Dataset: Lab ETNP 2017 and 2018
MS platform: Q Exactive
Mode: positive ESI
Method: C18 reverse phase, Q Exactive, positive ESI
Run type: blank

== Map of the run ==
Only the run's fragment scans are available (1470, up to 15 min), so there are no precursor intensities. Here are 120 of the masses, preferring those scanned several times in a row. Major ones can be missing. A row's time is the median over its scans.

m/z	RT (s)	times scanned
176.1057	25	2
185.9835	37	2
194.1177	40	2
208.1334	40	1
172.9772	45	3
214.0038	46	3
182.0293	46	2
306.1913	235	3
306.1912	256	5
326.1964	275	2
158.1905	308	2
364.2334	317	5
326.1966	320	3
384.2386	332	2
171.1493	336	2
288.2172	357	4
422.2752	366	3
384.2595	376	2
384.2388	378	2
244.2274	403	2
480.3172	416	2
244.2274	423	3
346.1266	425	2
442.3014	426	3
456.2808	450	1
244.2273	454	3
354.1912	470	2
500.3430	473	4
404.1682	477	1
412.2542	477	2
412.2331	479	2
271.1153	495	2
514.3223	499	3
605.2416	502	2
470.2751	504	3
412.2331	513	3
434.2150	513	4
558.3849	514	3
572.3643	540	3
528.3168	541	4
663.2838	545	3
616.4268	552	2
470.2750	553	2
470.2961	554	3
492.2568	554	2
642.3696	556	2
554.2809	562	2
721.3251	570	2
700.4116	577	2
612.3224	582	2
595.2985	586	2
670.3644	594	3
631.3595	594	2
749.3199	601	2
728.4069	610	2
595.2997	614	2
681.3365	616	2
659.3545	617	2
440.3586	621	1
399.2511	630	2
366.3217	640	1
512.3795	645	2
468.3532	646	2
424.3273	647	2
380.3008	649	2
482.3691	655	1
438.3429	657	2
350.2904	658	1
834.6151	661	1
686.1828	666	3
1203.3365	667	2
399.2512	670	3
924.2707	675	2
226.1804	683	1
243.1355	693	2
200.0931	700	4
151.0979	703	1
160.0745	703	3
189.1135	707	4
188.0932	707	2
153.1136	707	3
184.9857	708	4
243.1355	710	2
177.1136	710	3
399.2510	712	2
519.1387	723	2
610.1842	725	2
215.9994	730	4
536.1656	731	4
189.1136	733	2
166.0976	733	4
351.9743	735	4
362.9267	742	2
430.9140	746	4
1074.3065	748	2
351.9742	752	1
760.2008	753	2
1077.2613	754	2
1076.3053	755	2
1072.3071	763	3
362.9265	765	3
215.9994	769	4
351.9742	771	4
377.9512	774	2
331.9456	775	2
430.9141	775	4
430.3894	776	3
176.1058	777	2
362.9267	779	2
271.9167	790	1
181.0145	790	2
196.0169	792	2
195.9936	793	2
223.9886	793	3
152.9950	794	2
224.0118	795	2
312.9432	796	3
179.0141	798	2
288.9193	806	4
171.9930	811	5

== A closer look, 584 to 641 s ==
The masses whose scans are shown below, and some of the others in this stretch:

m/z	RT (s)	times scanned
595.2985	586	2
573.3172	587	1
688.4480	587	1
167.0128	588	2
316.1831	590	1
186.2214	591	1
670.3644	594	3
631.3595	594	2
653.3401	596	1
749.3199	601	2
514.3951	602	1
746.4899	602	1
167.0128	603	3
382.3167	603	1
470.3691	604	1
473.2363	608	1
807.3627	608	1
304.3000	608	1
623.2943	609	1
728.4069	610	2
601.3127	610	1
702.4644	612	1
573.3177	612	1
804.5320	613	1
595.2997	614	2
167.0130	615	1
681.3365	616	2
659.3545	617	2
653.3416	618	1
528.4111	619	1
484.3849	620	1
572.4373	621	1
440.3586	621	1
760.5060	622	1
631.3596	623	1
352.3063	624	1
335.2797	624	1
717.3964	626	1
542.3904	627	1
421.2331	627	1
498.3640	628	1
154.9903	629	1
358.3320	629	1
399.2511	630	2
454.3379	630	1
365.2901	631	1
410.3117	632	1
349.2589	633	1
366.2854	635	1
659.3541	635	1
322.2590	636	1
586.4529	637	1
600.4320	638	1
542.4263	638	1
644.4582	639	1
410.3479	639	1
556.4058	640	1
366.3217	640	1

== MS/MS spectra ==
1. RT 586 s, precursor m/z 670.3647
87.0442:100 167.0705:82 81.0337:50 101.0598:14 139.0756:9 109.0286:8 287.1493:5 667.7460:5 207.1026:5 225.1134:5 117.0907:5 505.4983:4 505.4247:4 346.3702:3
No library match. No formula scored well.

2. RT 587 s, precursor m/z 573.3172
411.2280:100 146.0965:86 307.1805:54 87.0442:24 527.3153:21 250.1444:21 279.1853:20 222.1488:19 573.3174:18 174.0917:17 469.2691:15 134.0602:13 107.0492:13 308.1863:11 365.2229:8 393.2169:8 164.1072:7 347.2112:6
Ion C31H45N2O8+, likely [M+H]+ of C31H44N2O8; structure open. Class: Benzene and substituted derivatives.
Assigned peaks: 573.3174 C31H45N2O8+ (precursor) | 469.2691 C27H37N2O5+ (C4H8O3 lost) | 411.2280 C24H31N2O4+ (C7H14O4 lost) | 393.2169 C24H29N2O3+ (C7H16O5 lost) | 365.2229 C23H29N2O2+ | 347.2112 C23H27N2O+ | 307.1805 C20H23N2O+ | 279.1853 C19H23N2+ | 250.1444 C14H20NO3+ | 222.1488 C13H20NO2+ | 174.0917 C11H12NO+ | 164.1072 C10H14NO+ | 146.0965 C10H12N+ | 134.0602 C8H8NO+ | 107.0492 C7H7O+ | 87.0442 C4H7O2+

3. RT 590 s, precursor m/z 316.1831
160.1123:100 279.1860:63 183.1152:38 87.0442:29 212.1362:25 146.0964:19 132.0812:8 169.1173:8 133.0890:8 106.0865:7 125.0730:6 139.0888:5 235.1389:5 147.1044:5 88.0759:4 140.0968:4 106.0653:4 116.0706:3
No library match. No formula scored well.

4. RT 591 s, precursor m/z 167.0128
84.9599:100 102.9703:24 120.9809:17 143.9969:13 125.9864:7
Likely inorganic or metal-containing ion.

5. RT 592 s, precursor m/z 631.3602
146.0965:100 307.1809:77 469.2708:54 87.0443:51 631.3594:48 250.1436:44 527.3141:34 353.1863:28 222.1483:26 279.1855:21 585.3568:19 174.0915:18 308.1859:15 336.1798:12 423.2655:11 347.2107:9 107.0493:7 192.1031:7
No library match. No formula scored well.

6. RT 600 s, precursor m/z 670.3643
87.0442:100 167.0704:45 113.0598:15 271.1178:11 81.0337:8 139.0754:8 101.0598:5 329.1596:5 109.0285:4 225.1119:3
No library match. Tentative formulas, best first: C30H56NO15+ 0.79. The first would be C30H52O15 as [M+NH4]+. Assuming C30H56NO15+: fragments: 329.1596 C16H25O7+, 271.1178 C13H19O6+, 167.0704 C9H11O3+, 139.0754 C8H11O2+, 113.0598 C6H9O2+, 101.0598 C5H9O2+, 87.0442 C4H7O2+, 81.0337 C5H5O+.

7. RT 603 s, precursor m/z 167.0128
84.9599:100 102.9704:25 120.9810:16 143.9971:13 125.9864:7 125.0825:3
Likely inorganic or metal-containing ion.

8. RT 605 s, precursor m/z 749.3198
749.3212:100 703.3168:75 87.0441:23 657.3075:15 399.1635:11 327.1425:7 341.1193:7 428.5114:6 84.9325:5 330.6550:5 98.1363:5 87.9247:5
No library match. Tentative formulas, best first: C45H46N2NaO7+ 0.30.

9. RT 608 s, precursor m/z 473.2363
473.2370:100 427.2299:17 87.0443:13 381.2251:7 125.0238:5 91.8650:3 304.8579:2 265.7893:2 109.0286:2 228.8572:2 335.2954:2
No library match. Tentative formulas, best first: C21H38NaO10+ 0.63. The first would be C21H38O10 as [M+Na]+. Assuming C21H38NaO10+: peaks explained: 427.2299 C20H36NaO8+, 381.2251 C19H34NaO6+, 125.0238 C6H5O3+, 109.0286 C6H5O2+, 87.0443 C4H7O2+. Neutral losses: CH2O2 to 427.2299.

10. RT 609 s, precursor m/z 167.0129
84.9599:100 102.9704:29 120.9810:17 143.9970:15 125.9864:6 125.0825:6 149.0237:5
Likely inorganic or metal-containing ion.

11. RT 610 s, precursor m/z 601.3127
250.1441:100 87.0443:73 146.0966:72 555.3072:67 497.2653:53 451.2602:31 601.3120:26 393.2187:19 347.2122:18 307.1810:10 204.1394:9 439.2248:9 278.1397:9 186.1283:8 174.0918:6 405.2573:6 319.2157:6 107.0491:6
Ion C32H45N2O9+, likely [M+H]+ of C32H44N2O9; structure open.
Assigned peaks: 601.3120 C32H45N2O9+ (precursor) | 555.3072 C31H43N2O7+ (CH2O2 lost) | 497.2653 C28H37N2O6+ (C4H8O3 lost) | 451.2602 C27H35N2O4+ (C5H10O5 lost) | 405.2573 C31H33+ | 393.2187 C24H29N2O3+ | 347.2122 C23H27N2O+ | 307.1810 C20H23N2O+ | 278.1397 C15H20NO4+ | 250.1441 C14H20NO3+ | 204.1394 C13H18NO+ | 186.1283 C13H16N+ | 174.0918 C11H12NO+ | 146.0966 C10H12N+ | 107.0491 C7H7O+ | 87.0443 C4H7O2+

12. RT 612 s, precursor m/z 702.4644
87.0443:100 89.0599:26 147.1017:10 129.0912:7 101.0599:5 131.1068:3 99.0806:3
Ion C33H68NO14+, likely [M+NH4]+ of C33H64O14; structure open.
Assigned peaks: 147.1017 C7H15O3+ | 129.0912 C7H13O2+ | 101.0599 C5H9O2+ | 89.0599 C4H9O2+ | 87.0443 C4H7O2+

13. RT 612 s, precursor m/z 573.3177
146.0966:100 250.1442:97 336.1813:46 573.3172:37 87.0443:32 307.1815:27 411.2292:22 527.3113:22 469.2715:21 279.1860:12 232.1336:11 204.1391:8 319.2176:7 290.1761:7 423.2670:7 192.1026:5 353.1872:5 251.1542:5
Ion formula C31H45N2O8+; adduct and structure open. Class: Benzene and substituted derivatives.
Assigned peaks: 573.3172 C31H45N2O8+ (precursor) | 527.3113 C30H43N2O6+ (CH2O2 lost) | 469.2715 C27H37N2O5+ (C4H8O3 lost) | 411.2292 C24H31N2O4+ (C7H14O4 lost) | 353.1872 C21H25N2O3+ | 336.1813 C18H26NO5+ | 319.2176 C22H27N2+ | 307.1815 C20H23N2O+ | 290.1761 C17H24NO3+ | 279.1860 C19H23N2+ | 251.1542 C17H19N2+ | 250.1442 C14H20NO3+ | 232.1336 C14H18NO2+ | 204.1391 C13H18NO+ | 192.1026 C11H14NO2+ | 146.0966 C10H12N+ | 87.0443 C4H7O2+

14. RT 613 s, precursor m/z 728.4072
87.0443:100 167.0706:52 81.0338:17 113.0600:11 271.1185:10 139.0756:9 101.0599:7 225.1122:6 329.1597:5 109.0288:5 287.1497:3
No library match. Tentative formulas, best first: C33H62NO16+ 0.70. The first would be C33H58O16 as [M+NH4]+. Assuming C33H62NO16+: fragment formulas: 329.1597 C16H25O7+, 271.1185 C13H19O6+, 225.1122 C12H17O4+, 167.0706 C9H11O3+, 139.0756 C8H11O2+, 113.0600 C6H9O2+, 109.0288 C6H5O2+, 101.0599 C5H9O2+, 87.0443 C4H7O2+, 81.0338 C5H5O+.

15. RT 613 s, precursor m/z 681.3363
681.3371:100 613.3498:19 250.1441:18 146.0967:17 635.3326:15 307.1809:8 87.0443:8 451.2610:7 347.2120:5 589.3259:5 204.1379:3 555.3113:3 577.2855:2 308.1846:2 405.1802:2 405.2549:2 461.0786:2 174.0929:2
Ion C35H50N2NaO10+, likely [M+Na]+ of C35H50N2O10; structure open. Another ion of the same compound would help confirm this.
Assigned peaks: 681.3371 C35H50N2NaO10+ (precursor) | 635.3326 C34H48N2NaO8+ (CH2O2 lost) | 613.3498 C34H49N2O8+ (CHNaO2 lost) | 577.2855 C28H44NNaO10+• | 347.2120 C23H27N2O+ | 307.1809 C20H23N2O+ | 250.1441 C14H20NO3+ | 204.1379 C13H18NO+ | 146.0967 C10H12N+ | 87.0443 C4H7O2+

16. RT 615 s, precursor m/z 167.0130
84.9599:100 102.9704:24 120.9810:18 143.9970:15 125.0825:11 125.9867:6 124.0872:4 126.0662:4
Likely inorganic or metal-containing ion.

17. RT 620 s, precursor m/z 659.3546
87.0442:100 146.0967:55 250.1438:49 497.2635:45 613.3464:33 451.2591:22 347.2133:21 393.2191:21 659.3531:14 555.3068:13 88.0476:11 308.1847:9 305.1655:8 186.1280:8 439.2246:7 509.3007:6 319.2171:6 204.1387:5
Comes out with scan 15, and the two masses fit one molecule, C35H50N2O10, as [M+Na]+ there and [M+H]+ here. That would make the ion C35H51N2O10+.
Assigned peaks: 659.3531 C35H51N2O10+ (precursor) | 555.3068 C31H43N2O7+ (C4H8O3 lost) | 509.3007 C30H41N2O5+ (C5H10O5 lost) | 497.2635 C28H37N2O6+ (C7H14O4 lost) | 451.2591 C27H35N2O4+ | 439.2246 C25H31N2O5+ | 347.2133 C23H27N2O+ | 319.2171 C22H27N2+ | 305.1655 C20H21N2O+ | 250.1438 C14H20NO3+ | 204.1387 C13H18NO+ | 186.1280 C13H16N+ | 146.0967 C10H12N+ | 87.0442 C4H7O2+

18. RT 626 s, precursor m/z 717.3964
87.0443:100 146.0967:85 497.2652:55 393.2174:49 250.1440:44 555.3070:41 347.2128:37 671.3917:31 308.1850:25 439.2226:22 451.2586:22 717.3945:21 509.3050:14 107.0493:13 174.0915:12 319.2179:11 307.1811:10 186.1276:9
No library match. Tentative formulas, best first: C38H57N2O11+ 0.67. The first would be C38H56N2O11 as [M+H]+. Assuming C38H57N2O11+: fragments: 671.3917 C37H55N2O9+, 555.3070 C31H43N2O7+, 509.3050 C35H41O3+, 497.2652 C28H37N2O6+, 451.2586 C27H35N2O4+, 439.2226 C25H31N2O5+, 393.2174 C24H29N2O3+, 347.2128 C23H27N2O+, 319.2179 C22H27N2+, 308.1850 C17H26NO4+, 307.1811 C20H23N2O+, 250.1440 C14H20NO3+, 186.1276 C13H16N+, 174.0915 C11H12NO+, 146.0967 C10H12N+, 107.0493 C7H7O+, 87.0443 C4H7O2+. Neutral losses: CH2O2 to 671.3917.

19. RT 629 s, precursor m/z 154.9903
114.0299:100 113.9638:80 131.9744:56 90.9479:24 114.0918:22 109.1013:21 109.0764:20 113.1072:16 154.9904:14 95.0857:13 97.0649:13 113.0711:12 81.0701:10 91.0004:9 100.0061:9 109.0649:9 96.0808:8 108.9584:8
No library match. No formula scored well.

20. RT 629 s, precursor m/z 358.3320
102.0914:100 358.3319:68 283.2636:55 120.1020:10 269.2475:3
Ion C21H44NO3+, likely [M+H]+ of C21H43NO3; structure open. Class: Fatty Acyls.
Assigned peaks: 358.3319 C21H44NO3+ (precursor) | 283.2636 C18H35O2+ (C3H9NO lost) | 120.1020 C5H14NO2+ | 102.0914 C5H12NO+

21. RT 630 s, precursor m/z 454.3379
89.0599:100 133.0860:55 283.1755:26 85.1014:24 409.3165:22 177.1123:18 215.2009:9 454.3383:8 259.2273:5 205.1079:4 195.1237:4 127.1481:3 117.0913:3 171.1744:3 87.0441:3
Ion C22H48NO8+, likely [M+NH4]+ of C22H44O8; structure open. Class: Carboxylic acids and derivatives.
Assigned peaks: 454.3383 C22H48NO8+ (precursor) | 409.3165 C21H45O7+ (CH3NO lost) | 283.1755 C12H27O7+ (C10H21NO lost) | 259.2273 C15H31O3+ (C7H17NO5 lost) | 215.2009 C13H27O2+ | 177.1123 C8H17O4+ | 133.0860 C6H13O3+ | 89.0599 C4H9O2+ | 85.1014 C6H13+
Candidates for C22H44O8 [M+NH4]+, with the chance of each: CCCCCCCCCOCCOCCOCCOCCOCCOCCOC=O (in silico) 0.14 | none of these 0.86

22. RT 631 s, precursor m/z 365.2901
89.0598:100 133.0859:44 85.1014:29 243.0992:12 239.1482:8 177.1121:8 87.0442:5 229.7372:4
Ion C19H41O6+, likely [M+H]+ of C19H40O6; structure open.
Assigned peaks: 239.1482 C10H23O6+ (C9H18 lost) | 177.1121 C8H17O4+ (C11H24O2 lost) | 133.0859 C6H13O3+ | 89.0598 C4H9O2+ | 87.0442 C4H7O2+ | 85.1014 C6H13+
Candidates for C19H40O6 [M+H]+, with the chance of each: 3,6,9,12,15-Pentaoxatetracosan-1-ol, CCCCCCCCCOCCOCCOCCOCCOCCO 0.44 | CCCCCC(C)CCOCCOCCOCCOCCOCCO 0.06 | CCCCCCC(C)COCCOCCOCCOCCOCCO 0.04 | CC(C)CCCCCCOCCOCCOCCOCCOCCO 0.04 | CCC(C)CCCCCOCCOCCOCCOCCOCCO 0.03 | none of these 0.39

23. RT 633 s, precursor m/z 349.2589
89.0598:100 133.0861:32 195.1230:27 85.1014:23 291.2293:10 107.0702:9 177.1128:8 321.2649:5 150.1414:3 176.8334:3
Ion C18H37O6+, likely [M+H]+ of C18H36O6; structure open.
Assigned peaks: 321.2649 C17H37O5+ (CO lost) | 195.1230 C8H19O5+ (C10H18O lost) | 177.1128 C8H17O4+ (C10H20O2 lost) | 133.0861 C6H13O3+ | 107.0702 C4H11O3+ | 89.0598 C4H9O2+ | 85.1014 C6H13+

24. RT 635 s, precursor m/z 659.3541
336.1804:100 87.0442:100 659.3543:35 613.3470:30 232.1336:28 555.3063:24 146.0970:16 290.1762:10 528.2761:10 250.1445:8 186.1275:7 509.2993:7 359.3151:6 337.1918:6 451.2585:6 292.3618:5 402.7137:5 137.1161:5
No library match. Tentative formulas, best first: C35H51N2O10+ 0.73. Assuming C35H51N2O10+: assigned ions: 613.3470 C34H49N2O8+, 555.3063 C31H43N2O7+, 528.2761 C33H38NO5+, 451.2585 C27H35N2O4+, 359.3151 C21H43O4+, 337.1918 C21H25N2O2+, 336.1804 C18H26NO5+, 290.1762 C17H24NO3+, 250.1445 C14H20NO3+, 232.1336 C14H18NO2+, 186.1275 C13H16N+, 146.0970 C10H12N+, 87.0442 C4H7O2+. Neutral losses: CH2O2 to 613.3470.

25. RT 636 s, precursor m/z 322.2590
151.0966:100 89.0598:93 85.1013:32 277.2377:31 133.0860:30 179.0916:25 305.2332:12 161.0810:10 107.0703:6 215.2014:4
Ion C16H36NO5+, likely [M+NH4]+ of C16H32O5; structure open. Class: Carboxylic acids and derivatives.
Assigned peaks: 305.2332 C16H33O5+ (NH3 lost) | 277.2377 C15H33O4+ (CH3NO lost) | 215.2014 C13H27O2+ (C3H9NO3 lost) | 179.0916 C7H15O5+ (C9H21N lost) | 161.0810 C7H13O4+ | 151.0966 C6H15O4+ (C10H21NO lost) | 133.0860 C6H13O3+ (C10H23NO2 lost) | 107.0703 C4H11O3+ | 89.0598 C4H9O2+ | 85.1013 C6H13+
Candidates for C16H32O5 [M+NH4]+, with the chance of each: CCCCCCCCCOCCOCCOCCOC=O (in silico) 0.16 | none of these 0.84

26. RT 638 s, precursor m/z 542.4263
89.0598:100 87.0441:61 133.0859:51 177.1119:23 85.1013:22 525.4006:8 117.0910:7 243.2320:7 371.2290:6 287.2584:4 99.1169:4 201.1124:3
Ion C27H60NO9+, likely [M+NH4]+ of C27H56O9; structure open.
Assigned peaks: 525.4006 C27H57O9+ (NH3 lost) | 371.2290 C16H35O9+ (C11H25N lost) | 287.2584 C17H35O3+ | 243.2320 C15H31O2+ | 177.1119 C8H17O4+ | 133.0859 C6H13O3+ | 117.0910 C6H13O2+ | 89.0598 C4H9O2+ | 87.0441 C4H7O2+ | 85.1013 C6H13+

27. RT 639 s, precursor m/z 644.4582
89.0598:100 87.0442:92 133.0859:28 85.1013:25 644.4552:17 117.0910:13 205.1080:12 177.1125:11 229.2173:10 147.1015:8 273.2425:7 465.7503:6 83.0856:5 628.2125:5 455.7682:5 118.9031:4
Ion C31H66NO12+, likely [M+NH4]+ of C31H62O12; structure open. Class: Carboxylic acids and derivatives.
Assigned peaks: 644.4552 C31H66NO12+ (precursor) | 273.2425 C16H33O3+ | 229.2173 C14H29O2+ | 205.1080 C9H17O5+ | 177.1125 C8H17O4+ | 147.1015 C7H15O3+ | 133.0859 C6H13O3+ | 117.0910 C6H13O2+ | 89.0598 C4H9O2+ | 87.0442 C4H7O2+ | 85.1013 C6H13+ | 83.0856 C6H11+
Candidates for C31H62O12 [M+NH4]+, with the chance of each: CCCCCCCCCCOCCOCCOCCOCCOCCOCCOCCOCCOCCOCCC(=O)O 0.25 | CCCCCCCCCCOCCOCCOCCOCCOCCOCCOCCOCCOCCOCCOC=O (in silico) 0.04 | none of these 0.71

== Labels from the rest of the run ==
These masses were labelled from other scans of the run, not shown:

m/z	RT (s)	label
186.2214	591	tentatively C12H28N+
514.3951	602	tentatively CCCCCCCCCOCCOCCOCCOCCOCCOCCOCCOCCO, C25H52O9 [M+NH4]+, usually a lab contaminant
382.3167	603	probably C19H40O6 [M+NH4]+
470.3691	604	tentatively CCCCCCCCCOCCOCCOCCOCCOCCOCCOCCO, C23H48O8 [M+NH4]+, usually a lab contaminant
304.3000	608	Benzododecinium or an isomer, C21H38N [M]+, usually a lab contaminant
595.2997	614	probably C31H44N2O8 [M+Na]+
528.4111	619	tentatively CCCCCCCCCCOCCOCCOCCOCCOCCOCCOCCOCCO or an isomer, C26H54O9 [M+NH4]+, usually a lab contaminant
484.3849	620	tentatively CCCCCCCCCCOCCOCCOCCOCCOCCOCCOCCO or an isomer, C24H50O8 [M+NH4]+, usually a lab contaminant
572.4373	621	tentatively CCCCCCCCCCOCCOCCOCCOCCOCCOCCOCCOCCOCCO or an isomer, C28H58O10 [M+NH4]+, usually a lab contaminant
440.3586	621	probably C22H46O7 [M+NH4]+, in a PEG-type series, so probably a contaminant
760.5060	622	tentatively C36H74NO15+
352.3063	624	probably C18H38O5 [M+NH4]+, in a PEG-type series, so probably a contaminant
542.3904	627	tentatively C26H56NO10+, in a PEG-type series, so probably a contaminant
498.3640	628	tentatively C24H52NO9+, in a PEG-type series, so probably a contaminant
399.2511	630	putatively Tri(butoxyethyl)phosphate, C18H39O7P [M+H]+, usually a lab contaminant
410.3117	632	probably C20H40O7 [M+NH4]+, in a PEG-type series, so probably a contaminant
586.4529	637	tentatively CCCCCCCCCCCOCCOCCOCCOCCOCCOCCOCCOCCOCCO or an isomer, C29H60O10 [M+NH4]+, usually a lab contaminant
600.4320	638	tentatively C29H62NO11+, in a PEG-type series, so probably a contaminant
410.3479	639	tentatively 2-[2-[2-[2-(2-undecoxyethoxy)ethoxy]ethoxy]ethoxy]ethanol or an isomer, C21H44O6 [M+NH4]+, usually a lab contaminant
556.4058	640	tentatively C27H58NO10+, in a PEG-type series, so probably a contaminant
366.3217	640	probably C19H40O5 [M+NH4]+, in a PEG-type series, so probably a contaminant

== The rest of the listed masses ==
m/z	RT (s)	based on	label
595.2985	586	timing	probably [M+Na]+ of the molecule that gives 573.3172 (C31H44N2O8)
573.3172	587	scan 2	probably C31H44N2O8 [M+H]+
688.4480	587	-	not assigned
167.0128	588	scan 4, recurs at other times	probably an inorganic or metal-containing ion (perhaps background, or a peak's tail)
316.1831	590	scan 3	not assigned
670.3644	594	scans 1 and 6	not assigned
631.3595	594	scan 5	not assigned
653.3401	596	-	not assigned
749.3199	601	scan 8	not assigned
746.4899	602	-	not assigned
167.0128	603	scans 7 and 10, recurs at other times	probably an inorganic or metal-containing ion (perhaps background, or a peak's tail)
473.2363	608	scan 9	not assigned
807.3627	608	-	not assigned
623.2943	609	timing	probably [M+Na]+ of the molecule that gives 601.3127 (C32H44N2O9)
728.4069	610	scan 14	not assigned
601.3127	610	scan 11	probably C32H44N2O9 [M+H]+
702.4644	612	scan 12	probably C33H64O14 [M+NH4]+
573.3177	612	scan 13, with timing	probably [M+H]+ of the molecule that gives 595.2997 (C31H44N2O8)
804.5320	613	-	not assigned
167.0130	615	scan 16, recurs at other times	probably an inorganic or metal-containing ion (perhaps background, or a peak's tail)
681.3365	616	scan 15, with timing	probably [M+Na]+ of the molecule that gives 659.3545 (C35H50N2O10)
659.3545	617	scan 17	probably C35H50N2O10 [M+H]+
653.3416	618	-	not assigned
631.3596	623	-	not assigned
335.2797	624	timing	probably [M+H]+ of the molecule that gives 352.3063 (C18H38O5), in a PEG-type series, so probably a contaminant
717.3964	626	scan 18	not assigned
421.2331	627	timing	probably [M+Na]+ of the molecule that gives 399.2511 (putatively Tri(butoxyethyl)phosphate), usually a lab contaminant
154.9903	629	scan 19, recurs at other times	not assigned (perhaps background, or a peak's tail)
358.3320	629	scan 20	probably C21H43NO3 [M+H]+
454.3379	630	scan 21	probably C22H44O8 [M+NH4]+, in a PEG-type series, so probably a contaminant
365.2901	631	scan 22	probably C19H40O6 [M+H]+
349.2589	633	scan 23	probably C18H36O6 [M+H]+
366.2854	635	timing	probably [M+NH4]+ of the molecule that gives 349.2589 (C18H36O6)
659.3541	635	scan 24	not assigned
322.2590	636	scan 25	probably C16H32O5 [M+NH4]+, in a PEG-type series, so probably a contaminant
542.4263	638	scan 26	probably C27H56O9 [M+NH4]+, in a PEG-type series, so probably a contaminant
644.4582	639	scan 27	probably C31H62O12 [M+NH4]+, in a PEG-type series, so probably a contaminant

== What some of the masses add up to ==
- At 587 s, 2 masses probably come from one molecule, C31H44N2O8: 573.3172 [M+H]+ and 595.2985 [M+Na]+.
- At 610 s, 2 masses probably come from one molecule, C32H44N2O9: 601.3127 [M+H]+ and 623.2943 [M+Na]+.
- At 614 s, 2 masses probably come from one molecule, C31H44N2O8: 595.2997 [M+Na]+ and 573.3177 [M+H]+.
- At 617 s, 2 masses probably come from one molecule, C35H50N2O10: 659.3545 [M+H]+ and 681.3365 [M+Na]+.
- At 624 s, 2 masses probably come from one molecule, C18H38O5, in a PEG-type series, so probably a contaminant: 352.3063 [M+NH4]+ and 335.2797 [M+H]+.
- At 630 s, 2 masses probably come from one molecule, putatively Tri(butoxyethyl)phosphate (C18H39O7P), usually a lab contaminant: 399.2511 [M+H]+ and 421.2331 [M+Na]+.
- At 633 s, 2 masses probably come from one molecule, C18H36O6: 349.2589 [M+H]+ and 366.2854 [M+NH4]+.